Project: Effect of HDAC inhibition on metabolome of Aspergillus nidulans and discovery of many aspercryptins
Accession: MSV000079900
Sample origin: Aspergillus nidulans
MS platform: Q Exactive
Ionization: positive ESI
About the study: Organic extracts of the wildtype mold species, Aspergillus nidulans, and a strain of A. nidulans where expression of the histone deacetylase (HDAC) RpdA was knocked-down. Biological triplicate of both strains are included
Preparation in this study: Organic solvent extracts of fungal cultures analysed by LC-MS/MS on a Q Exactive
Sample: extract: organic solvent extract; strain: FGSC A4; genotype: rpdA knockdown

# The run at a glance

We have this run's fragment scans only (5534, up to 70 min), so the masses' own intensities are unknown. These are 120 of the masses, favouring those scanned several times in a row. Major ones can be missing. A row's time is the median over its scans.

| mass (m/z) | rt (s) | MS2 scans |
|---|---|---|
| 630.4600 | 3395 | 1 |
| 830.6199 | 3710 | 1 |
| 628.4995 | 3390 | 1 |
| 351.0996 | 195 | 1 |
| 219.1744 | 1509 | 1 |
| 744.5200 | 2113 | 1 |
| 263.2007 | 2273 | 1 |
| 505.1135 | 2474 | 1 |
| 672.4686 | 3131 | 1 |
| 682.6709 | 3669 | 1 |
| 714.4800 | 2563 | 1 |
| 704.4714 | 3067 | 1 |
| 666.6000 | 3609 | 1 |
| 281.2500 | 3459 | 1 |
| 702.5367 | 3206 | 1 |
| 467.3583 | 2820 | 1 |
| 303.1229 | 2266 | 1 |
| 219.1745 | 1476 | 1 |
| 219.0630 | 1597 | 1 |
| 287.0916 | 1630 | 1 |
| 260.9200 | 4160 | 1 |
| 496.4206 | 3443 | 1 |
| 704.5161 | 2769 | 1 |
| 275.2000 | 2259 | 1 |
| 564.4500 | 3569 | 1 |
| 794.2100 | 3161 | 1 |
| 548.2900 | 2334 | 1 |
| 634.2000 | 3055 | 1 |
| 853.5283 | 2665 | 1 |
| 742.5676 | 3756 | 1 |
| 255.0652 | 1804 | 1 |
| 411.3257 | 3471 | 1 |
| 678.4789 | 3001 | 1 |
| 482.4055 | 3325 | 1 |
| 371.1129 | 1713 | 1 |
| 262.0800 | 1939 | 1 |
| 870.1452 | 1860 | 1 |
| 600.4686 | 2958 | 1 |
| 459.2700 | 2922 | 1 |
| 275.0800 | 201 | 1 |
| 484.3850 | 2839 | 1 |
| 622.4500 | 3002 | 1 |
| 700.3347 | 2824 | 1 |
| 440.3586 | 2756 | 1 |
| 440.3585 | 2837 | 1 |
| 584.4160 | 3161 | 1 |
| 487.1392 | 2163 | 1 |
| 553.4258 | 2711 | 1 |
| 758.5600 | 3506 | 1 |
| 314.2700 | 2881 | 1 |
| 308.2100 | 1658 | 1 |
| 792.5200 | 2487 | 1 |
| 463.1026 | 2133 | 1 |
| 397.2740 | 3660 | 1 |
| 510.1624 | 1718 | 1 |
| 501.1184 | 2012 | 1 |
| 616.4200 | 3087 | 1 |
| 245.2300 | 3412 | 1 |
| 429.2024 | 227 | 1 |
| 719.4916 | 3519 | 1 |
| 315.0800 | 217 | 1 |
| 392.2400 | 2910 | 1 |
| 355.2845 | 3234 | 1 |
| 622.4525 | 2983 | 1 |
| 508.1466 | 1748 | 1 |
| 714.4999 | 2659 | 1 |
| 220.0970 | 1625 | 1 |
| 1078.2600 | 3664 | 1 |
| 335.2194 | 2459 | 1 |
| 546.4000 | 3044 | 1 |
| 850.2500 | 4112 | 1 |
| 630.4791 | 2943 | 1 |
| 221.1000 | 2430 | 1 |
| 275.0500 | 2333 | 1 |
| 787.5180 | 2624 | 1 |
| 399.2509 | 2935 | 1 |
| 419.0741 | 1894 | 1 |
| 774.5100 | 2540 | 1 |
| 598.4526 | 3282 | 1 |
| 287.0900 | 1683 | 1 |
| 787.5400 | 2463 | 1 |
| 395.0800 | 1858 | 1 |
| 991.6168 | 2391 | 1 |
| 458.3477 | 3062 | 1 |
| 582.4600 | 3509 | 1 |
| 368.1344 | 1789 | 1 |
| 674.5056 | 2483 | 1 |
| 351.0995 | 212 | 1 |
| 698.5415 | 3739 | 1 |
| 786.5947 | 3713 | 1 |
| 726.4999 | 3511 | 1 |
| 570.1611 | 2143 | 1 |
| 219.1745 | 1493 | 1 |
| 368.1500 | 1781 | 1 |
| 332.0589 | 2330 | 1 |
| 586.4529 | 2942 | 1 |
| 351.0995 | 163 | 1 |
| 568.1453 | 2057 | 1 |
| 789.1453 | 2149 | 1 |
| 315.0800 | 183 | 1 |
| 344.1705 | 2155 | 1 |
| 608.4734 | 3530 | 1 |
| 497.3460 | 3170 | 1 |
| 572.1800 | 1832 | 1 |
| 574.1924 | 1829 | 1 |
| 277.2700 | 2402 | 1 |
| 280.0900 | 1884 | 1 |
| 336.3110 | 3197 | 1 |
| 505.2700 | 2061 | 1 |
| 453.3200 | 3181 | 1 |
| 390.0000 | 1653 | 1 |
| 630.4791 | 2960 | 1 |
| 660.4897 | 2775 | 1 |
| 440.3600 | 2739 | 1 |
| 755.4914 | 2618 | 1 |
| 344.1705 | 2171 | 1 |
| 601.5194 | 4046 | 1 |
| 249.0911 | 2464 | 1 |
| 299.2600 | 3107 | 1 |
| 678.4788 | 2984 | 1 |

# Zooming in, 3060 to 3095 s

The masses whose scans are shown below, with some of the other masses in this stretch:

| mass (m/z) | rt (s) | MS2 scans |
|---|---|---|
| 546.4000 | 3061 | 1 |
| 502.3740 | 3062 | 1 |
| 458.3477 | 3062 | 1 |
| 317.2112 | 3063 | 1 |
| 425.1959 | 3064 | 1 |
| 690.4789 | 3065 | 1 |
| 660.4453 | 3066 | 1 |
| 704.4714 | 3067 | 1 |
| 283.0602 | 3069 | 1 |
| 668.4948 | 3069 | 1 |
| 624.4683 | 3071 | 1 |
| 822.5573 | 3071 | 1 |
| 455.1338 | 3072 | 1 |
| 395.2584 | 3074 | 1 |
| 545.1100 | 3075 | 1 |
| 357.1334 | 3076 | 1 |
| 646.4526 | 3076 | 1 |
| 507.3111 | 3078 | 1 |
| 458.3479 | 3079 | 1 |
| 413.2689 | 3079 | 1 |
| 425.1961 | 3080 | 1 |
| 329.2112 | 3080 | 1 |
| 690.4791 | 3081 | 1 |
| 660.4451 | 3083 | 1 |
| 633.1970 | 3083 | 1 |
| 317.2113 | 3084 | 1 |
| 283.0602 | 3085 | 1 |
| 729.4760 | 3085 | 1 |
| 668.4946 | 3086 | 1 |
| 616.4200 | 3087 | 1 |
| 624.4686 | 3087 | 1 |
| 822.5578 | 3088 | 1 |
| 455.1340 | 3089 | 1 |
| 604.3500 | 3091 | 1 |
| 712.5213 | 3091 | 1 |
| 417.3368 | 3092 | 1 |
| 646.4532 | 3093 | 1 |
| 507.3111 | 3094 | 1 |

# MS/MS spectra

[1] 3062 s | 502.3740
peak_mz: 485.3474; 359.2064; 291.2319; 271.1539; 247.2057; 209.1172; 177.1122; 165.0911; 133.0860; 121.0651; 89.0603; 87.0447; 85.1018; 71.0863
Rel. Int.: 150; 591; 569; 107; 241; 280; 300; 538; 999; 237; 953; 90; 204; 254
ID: Composition C27H52NO7+; not identified further. (p = 1.00). Class: Benzene and substituted derivatives.
Fragment ions:
71.0863 C5H11+
85.1018 C6H13+
87.0447 C4H7O2+
121.0651 C8H9O+
165.0911 C10H13O2+
209.1172 C12H17O3+
247.2057 C17H27O+
271.1539 C14H23O5+
359.2064 C18H31O7+
485.3474 C27H49O7+ (loss of NH3)

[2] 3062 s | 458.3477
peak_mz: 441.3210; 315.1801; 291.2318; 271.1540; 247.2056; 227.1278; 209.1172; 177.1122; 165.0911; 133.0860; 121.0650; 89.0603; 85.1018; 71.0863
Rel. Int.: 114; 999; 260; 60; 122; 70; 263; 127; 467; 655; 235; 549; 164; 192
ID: Ion C25H48NO6+, likely [M+NH4]+ of C25H44O6; structure open. (p = 0.98). Class: Benzene and substituted derivatives.
Chance of each structure for C25H44O6 [M+NH4]+:
CCCCCCC(C)(C)c1ccc(OCCOCCOCCOCCOCCO)cc1 0.28
CCCCCCCCCc1ccc(OCCOCCOCCOCCOCCO)cc1 0.14
other 0.58
Fragment ions:
71.0863 C5H11+
85.1018 C6H13+
121.0650 C8H9O+
165.0911 C10H13O2+
209.1172 C12H17O3+
227.1278 C12H19O4+
247.2056 C17H27O+
271.1540 C14H23O5+
315.1801 C16H27O6+
441.3210 C25H45O6+ (loss of NH3)

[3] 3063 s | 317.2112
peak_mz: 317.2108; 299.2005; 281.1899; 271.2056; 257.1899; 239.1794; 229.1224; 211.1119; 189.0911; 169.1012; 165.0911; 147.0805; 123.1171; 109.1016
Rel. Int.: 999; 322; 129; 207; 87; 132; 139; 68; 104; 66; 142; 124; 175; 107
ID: Composition C20H29O3+; not identified further. (p = 1.00).
Fragment ions:
109.1016 C8H13+
123.1171 C9H15+
147.0805 C10H11O+
165.0911 C10H13O2+
169.1012 C13H13+
189.0911 C12H13O2+
229.1224 C15H17O2+ (loss of C5H12O)
239.1794 C18H23+ (loss of C2H6O3)
257.1899 C18H25O+ (loss of C2H4O2)
271.2056 C19H27O+ (loss of CH2O2)
281.1899 C20H25O+ (loss of 2 H2O)
299.2005 C20H27O2+ (loss of H2O)
317.2108 precursor

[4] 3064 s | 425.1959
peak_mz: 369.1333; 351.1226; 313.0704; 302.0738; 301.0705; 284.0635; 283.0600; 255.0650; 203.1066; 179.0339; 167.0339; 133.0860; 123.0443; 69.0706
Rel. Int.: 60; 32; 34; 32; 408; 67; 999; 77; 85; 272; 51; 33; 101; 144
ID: Ion C25H29O6+, likely [M+H]+ of C25H28O6; structure open. (p = 0.99).
Fragment ions:
69.0706 C5H9+
123.0443 C7H7O2+
167.0339 C8H7O4+
179.0339 C9H7O4+
203.1066 C13H15O2+
255.0650 C15H11O4+
283.0600 C16H11O5+
301.0705 C16H13O6+
369.1333 C21H21O6+ (loss of C4H8)

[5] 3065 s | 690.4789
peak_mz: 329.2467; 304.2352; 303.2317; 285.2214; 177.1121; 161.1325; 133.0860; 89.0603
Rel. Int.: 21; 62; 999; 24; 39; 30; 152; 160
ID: Best ion formula, uncertain: C34H69NNaO11+. Another ion of the same compound would help confirm this. (p = 0.55).
Fragment ions:
89.0603 C4H9O2+
133.0860 C6H13O3+

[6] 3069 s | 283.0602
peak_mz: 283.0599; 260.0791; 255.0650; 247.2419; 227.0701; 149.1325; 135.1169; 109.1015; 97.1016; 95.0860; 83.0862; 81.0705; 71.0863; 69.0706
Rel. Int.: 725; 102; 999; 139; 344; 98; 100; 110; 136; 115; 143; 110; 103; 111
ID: Composition C16H11O5+; not identified further. (p = 0.98).
Fragment ions:
227.0701 C14H11O3+ (loss of C2O2)
255.0650 C15H11O4+ (loss of CO)
283.0599 precursor

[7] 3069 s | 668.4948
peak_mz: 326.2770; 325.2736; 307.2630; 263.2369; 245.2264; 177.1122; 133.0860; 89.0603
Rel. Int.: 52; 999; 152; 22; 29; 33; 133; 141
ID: Ion C34H70NO11+, likely [M+NH4]+ of C34H66O11; structure open. (p = 0.91).
Fragment ions:
89.0603 C4H9O2+
133.0860 C6H13O3+
307.2630 C20H35O2+
325.2736 C20H37O3+

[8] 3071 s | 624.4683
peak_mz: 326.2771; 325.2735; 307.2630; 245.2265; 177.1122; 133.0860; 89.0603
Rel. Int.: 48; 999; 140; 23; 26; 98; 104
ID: Ion C32H66NO10+, likely [M+NH4]+ of C32H62O10; structure open. (p = 0.93).
Fragment ions:
89.0603 C4H9O2+
133.0860 C6H13O3+
307.2630 C20H35O2+
325.2735 C20H37O3+

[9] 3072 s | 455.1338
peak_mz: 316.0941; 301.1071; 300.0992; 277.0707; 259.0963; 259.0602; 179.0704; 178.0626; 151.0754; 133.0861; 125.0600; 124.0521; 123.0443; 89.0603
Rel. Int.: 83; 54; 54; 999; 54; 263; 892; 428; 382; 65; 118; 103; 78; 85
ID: Composition C24H23O9+; not identified further. (p = 0.95).
Fragment ions:
89.0603 C4H9O2+
123.0443 C7H7O2+
124.0521 C7H8O2+•
125.0600 C7H9O2+
133.0861 C6H13O3+
151.0754 C9H11O2+
178.0626 C10H10O3+•
179.0704 C10H11O3+
259.0602 C14H11O5+
259.0963 C15H15O4+
277.0707 C14H13O6+
301.1071 C17H17O5+

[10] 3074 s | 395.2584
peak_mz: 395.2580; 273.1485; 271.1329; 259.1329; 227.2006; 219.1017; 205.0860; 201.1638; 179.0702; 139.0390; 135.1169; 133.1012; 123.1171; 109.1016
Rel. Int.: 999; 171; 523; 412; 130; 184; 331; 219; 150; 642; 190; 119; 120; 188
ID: Best ion formula, uncertain: C26H35O3+. (p = 0.81).
Fragment ions:
109.1016 C8H13+
123.1171 C9H15+
133.1012 C10H13+
135.1169 C10H15+
139.0390 C7H7O3+
179.0702 C10H11O3+
201.1638 C15H21+
205.0860 C12H13O3+
219.1017 C13H15O3+
227.2006 C14H27O2+
259.1329 C16H19O3+
271.1329 C17H19O3+
273.1485 C17H21O3+
395.2580 precursor

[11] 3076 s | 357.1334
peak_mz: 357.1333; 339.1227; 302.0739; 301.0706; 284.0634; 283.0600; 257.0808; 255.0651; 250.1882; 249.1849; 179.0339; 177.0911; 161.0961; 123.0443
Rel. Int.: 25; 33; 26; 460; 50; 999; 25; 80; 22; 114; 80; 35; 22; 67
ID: Ion C20H21O6+, likely [M+H]+ of C20H20O6; structure open. (p = 0.85).
Fragment ions:
123.0443 C7H7O2+
179.0339 C9H7O4+
255.0651 C15H11O4+
283.0600 C16H11O5+ (loss of C4H10O)
301.0706 C16H13O6+ (loss of C4H8)
357.1333 precursor

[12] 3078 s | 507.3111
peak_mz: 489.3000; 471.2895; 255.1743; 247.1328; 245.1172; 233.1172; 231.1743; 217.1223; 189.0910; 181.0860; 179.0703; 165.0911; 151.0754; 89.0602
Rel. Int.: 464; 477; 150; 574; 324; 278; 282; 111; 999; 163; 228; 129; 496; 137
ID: Best ion formula, uncertain: C32H43O5+. (p = 0.83).
Fragment ions:
151.0754 C9H11O2+
165.0911 C10H13O2+
179.0703 C10H11O3+
181.0860 C10H13O3+
189.0910 C12H13O2+
217.1223 C14H17O2+
231.1743 C16H23O+
233.1172 C14H17O3+
245.1172 C15H17O3+
247.1328 C15H19O3+
255.1743 C18H23O+
471.2895 C32H39O3+ (loss of 2 H2O)
489.3000 C32H41O4+ (loss of H2O)

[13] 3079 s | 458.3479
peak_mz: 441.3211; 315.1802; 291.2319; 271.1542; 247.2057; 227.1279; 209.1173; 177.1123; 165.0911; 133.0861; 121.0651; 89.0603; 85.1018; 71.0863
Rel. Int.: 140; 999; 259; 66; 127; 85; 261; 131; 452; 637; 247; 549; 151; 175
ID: Ion C25H48NO6+, likely [M+NH4]+ of C25H44O6; structure open. (p = 0.98).
Chance of each structure for C25H44O6 [M+NH4]+:
CCCCCCC(C)(C)c1ccc(OCCOCCOCCOCCOCCO)cc1 0.28
CCCCCCCCCc1ccc(OCCOCCOCCOCCOCCO)cc1 0.14
other 0.58
Fragment ions:
71.0863 C5H11+
85.1018 C6H13+
121.0651 C8H9O+
165.0911 C10H13O2+
209.1173 C12H17O3+
227.1279 C12H19O4+
247.2057 C17H27O+
271.1542 C14H23O5+
315.1802 C16H27O6+
441.3211 C25H45O6+ (loss of NH3)

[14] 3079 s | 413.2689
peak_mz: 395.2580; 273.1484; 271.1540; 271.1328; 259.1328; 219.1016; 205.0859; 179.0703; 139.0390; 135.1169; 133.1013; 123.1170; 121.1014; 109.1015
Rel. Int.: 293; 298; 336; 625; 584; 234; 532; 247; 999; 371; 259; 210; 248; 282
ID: Composition C26H37O4+; not identified further. (p = 0.99).
Fragment ions:
109.1015 C8H13+
121.1014 C9H13+
123.1170 C9H15+
133.1013 C10H13+
135.1169 C10H15+
139.0390 C7H7O3+
179.0703 C10H11O3+
205.0859 C12H13O3+
219.1016 C13H15O3+
259.1328 C16H19O3+
271.1328 C17H19O3+
273.1484 C17H21O3+
395.2580 C26H35O3+ (loss of H2O)

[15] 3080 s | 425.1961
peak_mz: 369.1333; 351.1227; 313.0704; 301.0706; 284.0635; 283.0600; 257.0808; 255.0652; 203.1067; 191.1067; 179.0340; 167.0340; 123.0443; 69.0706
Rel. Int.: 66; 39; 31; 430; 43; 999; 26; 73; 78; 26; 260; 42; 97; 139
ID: Ion C25H29O6+, likely [M+H]+ of C25H28O6; structure open. (p = 0.99).
Fragment ions:
69.0706 C5H9+
123.0443 C7H7O2+
167.0340 C8H7O4+
179.0340 C9H7O4+
203.1067 C13H15O2+
255.0652 C15H11O4+
283.0600 C16H11O5+
301.0706 C16H13O6+
369.1333 C21H21O6+ (loss of C4H8)

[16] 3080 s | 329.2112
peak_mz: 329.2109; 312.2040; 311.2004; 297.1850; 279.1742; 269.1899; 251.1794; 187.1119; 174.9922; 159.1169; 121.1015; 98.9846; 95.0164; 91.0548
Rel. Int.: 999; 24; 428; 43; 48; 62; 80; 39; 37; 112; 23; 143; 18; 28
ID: Composition C21H29O3+; not identified further. (p = 0.98).
Fragment ions:
91.0548 C7H7+
121.1015 C9H13+
159.1169 C12H15+
187.1119 C13H15O+
251.1794 C19H23+ (loss of C2H6O3)
269.1899 C19H25O+ (loss of C2H4O2)
279.1742 C20H23O+
297.1850 C20H25O2+ (loss of CH4O)
311.2004 C21H27O2+ (loss of H2O)
329.2109 precursor

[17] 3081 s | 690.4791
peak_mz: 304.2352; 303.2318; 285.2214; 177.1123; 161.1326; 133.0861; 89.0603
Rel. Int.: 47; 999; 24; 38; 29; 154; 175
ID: Ranked ion formulas (unconfirmed): C36H68NO11+, score 0.72. Assuming C36H68NO11+: assigned product ions: 303.2318 C20H31O2+, 133.0861 C6H13O3+, 89.0603 C4H9O2+. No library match.

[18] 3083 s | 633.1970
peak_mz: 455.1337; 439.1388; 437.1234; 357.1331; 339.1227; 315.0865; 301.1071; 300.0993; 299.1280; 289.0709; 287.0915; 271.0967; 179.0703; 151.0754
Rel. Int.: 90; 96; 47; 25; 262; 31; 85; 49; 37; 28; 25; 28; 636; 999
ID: Best ion formula, uncertain: C34H33O12+. (p = 0.65).
Fragment ions:
151.0754 C9H11O2+
179.0703 C10H11O3+
301.1071 C17H17O5+
339.1227 C20H19O5+
437.1234 C24H21O8+
439.1388 C24H23O8+
455.1337 C24H23O9+

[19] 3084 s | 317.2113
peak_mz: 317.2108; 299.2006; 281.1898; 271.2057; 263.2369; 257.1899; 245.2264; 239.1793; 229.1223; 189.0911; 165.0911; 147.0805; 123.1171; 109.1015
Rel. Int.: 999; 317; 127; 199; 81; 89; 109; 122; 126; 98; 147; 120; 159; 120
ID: Composition C20H29O3+; not identified further. Possibly formed in the source. (p = 1.00).
Fragment ions:
109.1015 C8H13+
123.1171 C9H15+
147.0805 C10H11O+
165.0911 C10H13O2+
189.0911 C12H13O2+
229.1223 C15H17O2+ (loss of C5H12O)
239.1793 C18H23+ (loss of C2H6O3)
245.2264 C18H29+ (loss of C2O3)
257.1899 C18H25O+ (loss of C2H4O2)
271.2057 C19H27O+ (loss of CH2O2)
281.1898 C20H25O+ (loss of 2 H2O)
299.2006 C20H27O2+ (loss of H2O)
317.2108 precursor

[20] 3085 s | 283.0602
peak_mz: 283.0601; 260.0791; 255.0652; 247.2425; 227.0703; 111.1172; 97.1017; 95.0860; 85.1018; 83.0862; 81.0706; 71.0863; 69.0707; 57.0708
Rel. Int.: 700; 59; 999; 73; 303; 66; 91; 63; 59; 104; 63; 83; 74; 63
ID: Composition C16H11O5+; not identified further. (p = 0.98).
Fragment ions:
227.0703 C14H11O3+ (loss of C2O2)
255.0652 C15H11O4+ (loss of CO)
283.0601 precursor

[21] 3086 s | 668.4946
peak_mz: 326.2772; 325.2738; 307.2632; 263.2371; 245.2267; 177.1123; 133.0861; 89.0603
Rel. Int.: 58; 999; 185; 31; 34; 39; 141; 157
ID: Ion C34H70NO11+, likely [M+NH4]+ of C34H66O11; structure open. (p = 0.77).
Fragment ions:
89.0603 C4H9O2+
133.0861 C6H13O3+
307.2632 C20H35O2+
325.2738 C20H37O3+

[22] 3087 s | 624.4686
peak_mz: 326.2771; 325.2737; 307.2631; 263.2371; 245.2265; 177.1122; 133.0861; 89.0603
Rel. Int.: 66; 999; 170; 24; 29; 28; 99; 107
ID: Ion C32H66NO10+, likely [M+NH4]+ of C32H62O10; structure open. (p = 0.93).
Fragment ions:
89.0603 C4H9O2+
133.0861 C6H13O3+
307.2631 C20H35O2+
325.2737 C20H37O3+

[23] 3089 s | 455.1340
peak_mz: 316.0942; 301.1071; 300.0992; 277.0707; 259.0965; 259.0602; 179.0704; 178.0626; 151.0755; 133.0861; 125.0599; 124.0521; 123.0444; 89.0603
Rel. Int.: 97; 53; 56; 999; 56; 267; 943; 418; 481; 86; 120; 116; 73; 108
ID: Composition C24H23O9+; not identified further. (p = 0.95).
Fragment ions:
89.0603 C4H9O2+
123.0444 C7H7O2+
124.0521 C7H8O2+•
125.0599 C7H9O2+
133.0861 C6H13O3+
151.0755 C9H11O2+
178.0626 C10H10O3+•
179.0704 C10H11O3+
259.0602 C14H11O5+
259.0965 C15H15O4+
277.0707 C14H13O6+
301.1071 C17H17O5+

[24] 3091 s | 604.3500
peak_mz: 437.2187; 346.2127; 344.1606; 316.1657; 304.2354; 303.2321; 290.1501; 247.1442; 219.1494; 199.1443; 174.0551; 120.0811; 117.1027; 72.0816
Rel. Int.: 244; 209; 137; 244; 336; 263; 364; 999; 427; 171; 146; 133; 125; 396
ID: Tentatively Nidulanin A, C=CC(C)(C)Nc1ccccc1C(=O)CC1NC(=O)C(C(C)C)NC(=O)C(C(C)C)NC(=O)C(Cc2ccccc2)NC1=O or a related isomer (C34H45N5O5, [M+H]+). (p = 0.51). Class: Carboxylic acids and derivatives.
Chance of each structure for C34H45N5O5 [M+H]+:
Nidulanin A, C=CC(C)(C)Nc1ccccc1C(=O)CC1NC(=O)C(C(C)C)NC(=O)C(C(C)C)NC(=O)C(Cc2ccccc2)NC1=O 0.39
C=CC(C)(C)Nc1ccccc1C(=O)CC1NC(=O)C(Cc2ccccc2)NC(=O)C(C(C)C)NC(=O)C(C(C)C)NC1=O 0.16
other 0.45
Fragment ions:
72.0816 C4H10N+
117.1027 C5H13N2O+
120.0811 C8H10N+
174.0551 C10H8NO2+
199.1443 C10H19N2O2+
219.1494 C13H19N2O+
247.1442 C14H19N2O2+
290.1501 C15H20N3O3+
303.2321 C20H31O2+
304.2354 C13H30N5O3+
316.1657 C17H22N3O3+
344.1606 C18H22N3O4+
346.2127 C19H28N3O3+
437.2187 C24H29N4O4+

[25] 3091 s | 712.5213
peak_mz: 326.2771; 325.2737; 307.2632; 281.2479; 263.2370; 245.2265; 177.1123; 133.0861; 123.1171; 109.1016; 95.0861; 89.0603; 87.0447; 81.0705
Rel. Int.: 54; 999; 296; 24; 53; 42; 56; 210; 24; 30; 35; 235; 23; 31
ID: Ion C36H74NO12+, likely [M+NH4]+ of C36H70O12; structure open. (p = 0.78).
Fragment ions:
89.0603 C4H9O2+
133.0861 C6H13O3+
177.1123 C8H17O4+
245.2265 C18H29+
263.2370 C18H31O+
307.2632 C20H35O2+
325.2737 C20H37O3+

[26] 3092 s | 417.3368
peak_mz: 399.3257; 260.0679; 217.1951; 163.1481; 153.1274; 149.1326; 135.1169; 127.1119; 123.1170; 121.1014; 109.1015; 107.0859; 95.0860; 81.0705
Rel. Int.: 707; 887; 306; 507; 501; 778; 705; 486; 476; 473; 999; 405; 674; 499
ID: Composition C27H45O3+; not identified further. (p = 1.00).
Fragment ions:
81.0705 C6H9+
95.0860 C7H11+
107.0859 C8H11+
109.1015 C8H13+
121.1014 C9H13+
123.1170 C9H15+
127.1119 C8H15O+
135.1169 C10H15+
149.1326 C11H17+
153.1274 C10H17O+
163.1481 C12H19+
217.1951 C16H25+
399.3257 C27H43O2+ (loss of H2O)

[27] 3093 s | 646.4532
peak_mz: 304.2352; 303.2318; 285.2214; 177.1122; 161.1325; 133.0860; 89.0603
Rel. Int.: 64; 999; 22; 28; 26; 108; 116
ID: Ion C34H64NO10+, likely [M+NH4]+ of C34H60O10; structure open. (p = 0.78).
Chance of each structure for C34H60O10 [M+NH4]+:
CCC=CCC=CCC=CCC=CCCCCC(=O)OCCOCCOCCOCCOCCOCCOCCOCCO (in silico) 0.18
other 0.82
Fragment ions:
303.2318 C20H31O2+

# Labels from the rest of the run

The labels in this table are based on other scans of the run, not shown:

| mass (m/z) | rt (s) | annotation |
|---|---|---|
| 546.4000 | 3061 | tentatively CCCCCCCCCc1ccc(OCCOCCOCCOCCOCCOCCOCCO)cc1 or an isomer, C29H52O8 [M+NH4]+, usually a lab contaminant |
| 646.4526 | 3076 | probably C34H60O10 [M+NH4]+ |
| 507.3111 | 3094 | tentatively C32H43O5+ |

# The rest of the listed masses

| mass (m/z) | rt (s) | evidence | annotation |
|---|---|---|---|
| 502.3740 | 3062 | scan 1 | C27H52NO7+, in a PEG-type series, so probably a contaminant |
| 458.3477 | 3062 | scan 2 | probably C25H44O6 [M+NH4]+, in a PEG-type series, so probably a contaminant |
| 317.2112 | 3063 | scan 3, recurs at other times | C20H29O3+ (perhaps background, or a peak's tail) |
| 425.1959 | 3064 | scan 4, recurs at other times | probably C25H28O6 [M+H]+ (perhaps background, or a peak's tail) |
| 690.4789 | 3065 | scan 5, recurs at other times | tentatively C34H69NNaO11+ (perhaps background, or a peak's tail) |
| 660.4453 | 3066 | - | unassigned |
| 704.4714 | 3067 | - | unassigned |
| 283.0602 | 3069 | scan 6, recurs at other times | C16H11O5+ (perhaps background, or a peak's tail) |
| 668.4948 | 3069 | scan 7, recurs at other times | probably C34H66O11 [M+NH4]+ (perhaps background, or a peak's tail) |
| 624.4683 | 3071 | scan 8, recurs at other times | probably C32H62O10 [M+NH4]+ (perhaps background, or a peak's tail) |
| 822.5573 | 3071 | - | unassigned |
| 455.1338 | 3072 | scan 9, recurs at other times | C24H23O9+ (perhaps background, or a peak's tail) |
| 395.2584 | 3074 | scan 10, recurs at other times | tentatively C26H35O3+ (perhaps background, or a peak's tail) |
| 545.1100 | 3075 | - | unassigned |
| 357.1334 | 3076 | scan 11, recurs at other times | probably C20H20O6 [M+H]+ (perhaps background, or a peak's tail) |
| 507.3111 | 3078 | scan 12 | tentatively C32H43O5+ |
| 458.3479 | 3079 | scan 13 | probably C25H44O6 [M+NH4]+, in a PEG-type series, so probably a contaminant |
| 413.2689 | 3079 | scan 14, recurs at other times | C26H37O4+ (perhaps background, or a peak's tail) |
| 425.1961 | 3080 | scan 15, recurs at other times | probably C25H28O6 [M+H]+ (perhaps background, or a peak's tail) |
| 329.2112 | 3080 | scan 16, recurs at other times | C21H29O3+ (perhaps background, or a peak's tail) |
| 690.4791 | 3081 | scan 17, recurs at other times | unassigned (perhaps background, or a peak's tail) |
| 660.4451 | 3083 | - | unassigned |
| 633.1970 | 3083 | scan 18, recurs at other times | tentatively C34H33O12+ (perhaps background, or a peak's tail) |
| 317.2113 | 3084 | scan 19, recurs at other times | C20H29O3+ (perhaps background, or a peak's tail) |
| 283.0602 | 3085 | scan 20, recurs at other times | C16H11O5+ (perhaps background, or a peak's tail) |
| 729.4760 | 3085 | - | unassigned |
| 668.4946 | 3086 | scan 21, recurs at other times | probably C34H66O11 [M+NH4]+ (perhaps background, or a peak's tail) |
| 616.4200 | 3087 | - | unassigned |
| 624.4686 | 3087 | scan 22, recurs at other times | probably C32H62O10 [M+NH4]+ (perhaps background, or a peak's tail) |
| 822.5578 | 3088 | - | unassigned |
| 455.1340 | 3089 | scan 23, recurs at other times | C24H23O9+ (perhaps background, or a peak's tail) |
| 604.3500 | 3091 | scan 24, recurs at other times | tentatively Nidulanin A or an isomer, C34H45N5O5 [M+H]+ (perhaps background, or a peak's tail) |
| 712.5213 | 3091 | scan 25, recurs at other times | probably C36H70O12 [M+NH4]+ (perhaps background, or a peak's tail) |
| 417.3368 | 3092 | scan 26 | C27H45O3+ |
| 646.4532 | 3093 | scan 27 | probably C34H60O10 [M+NH4]+ |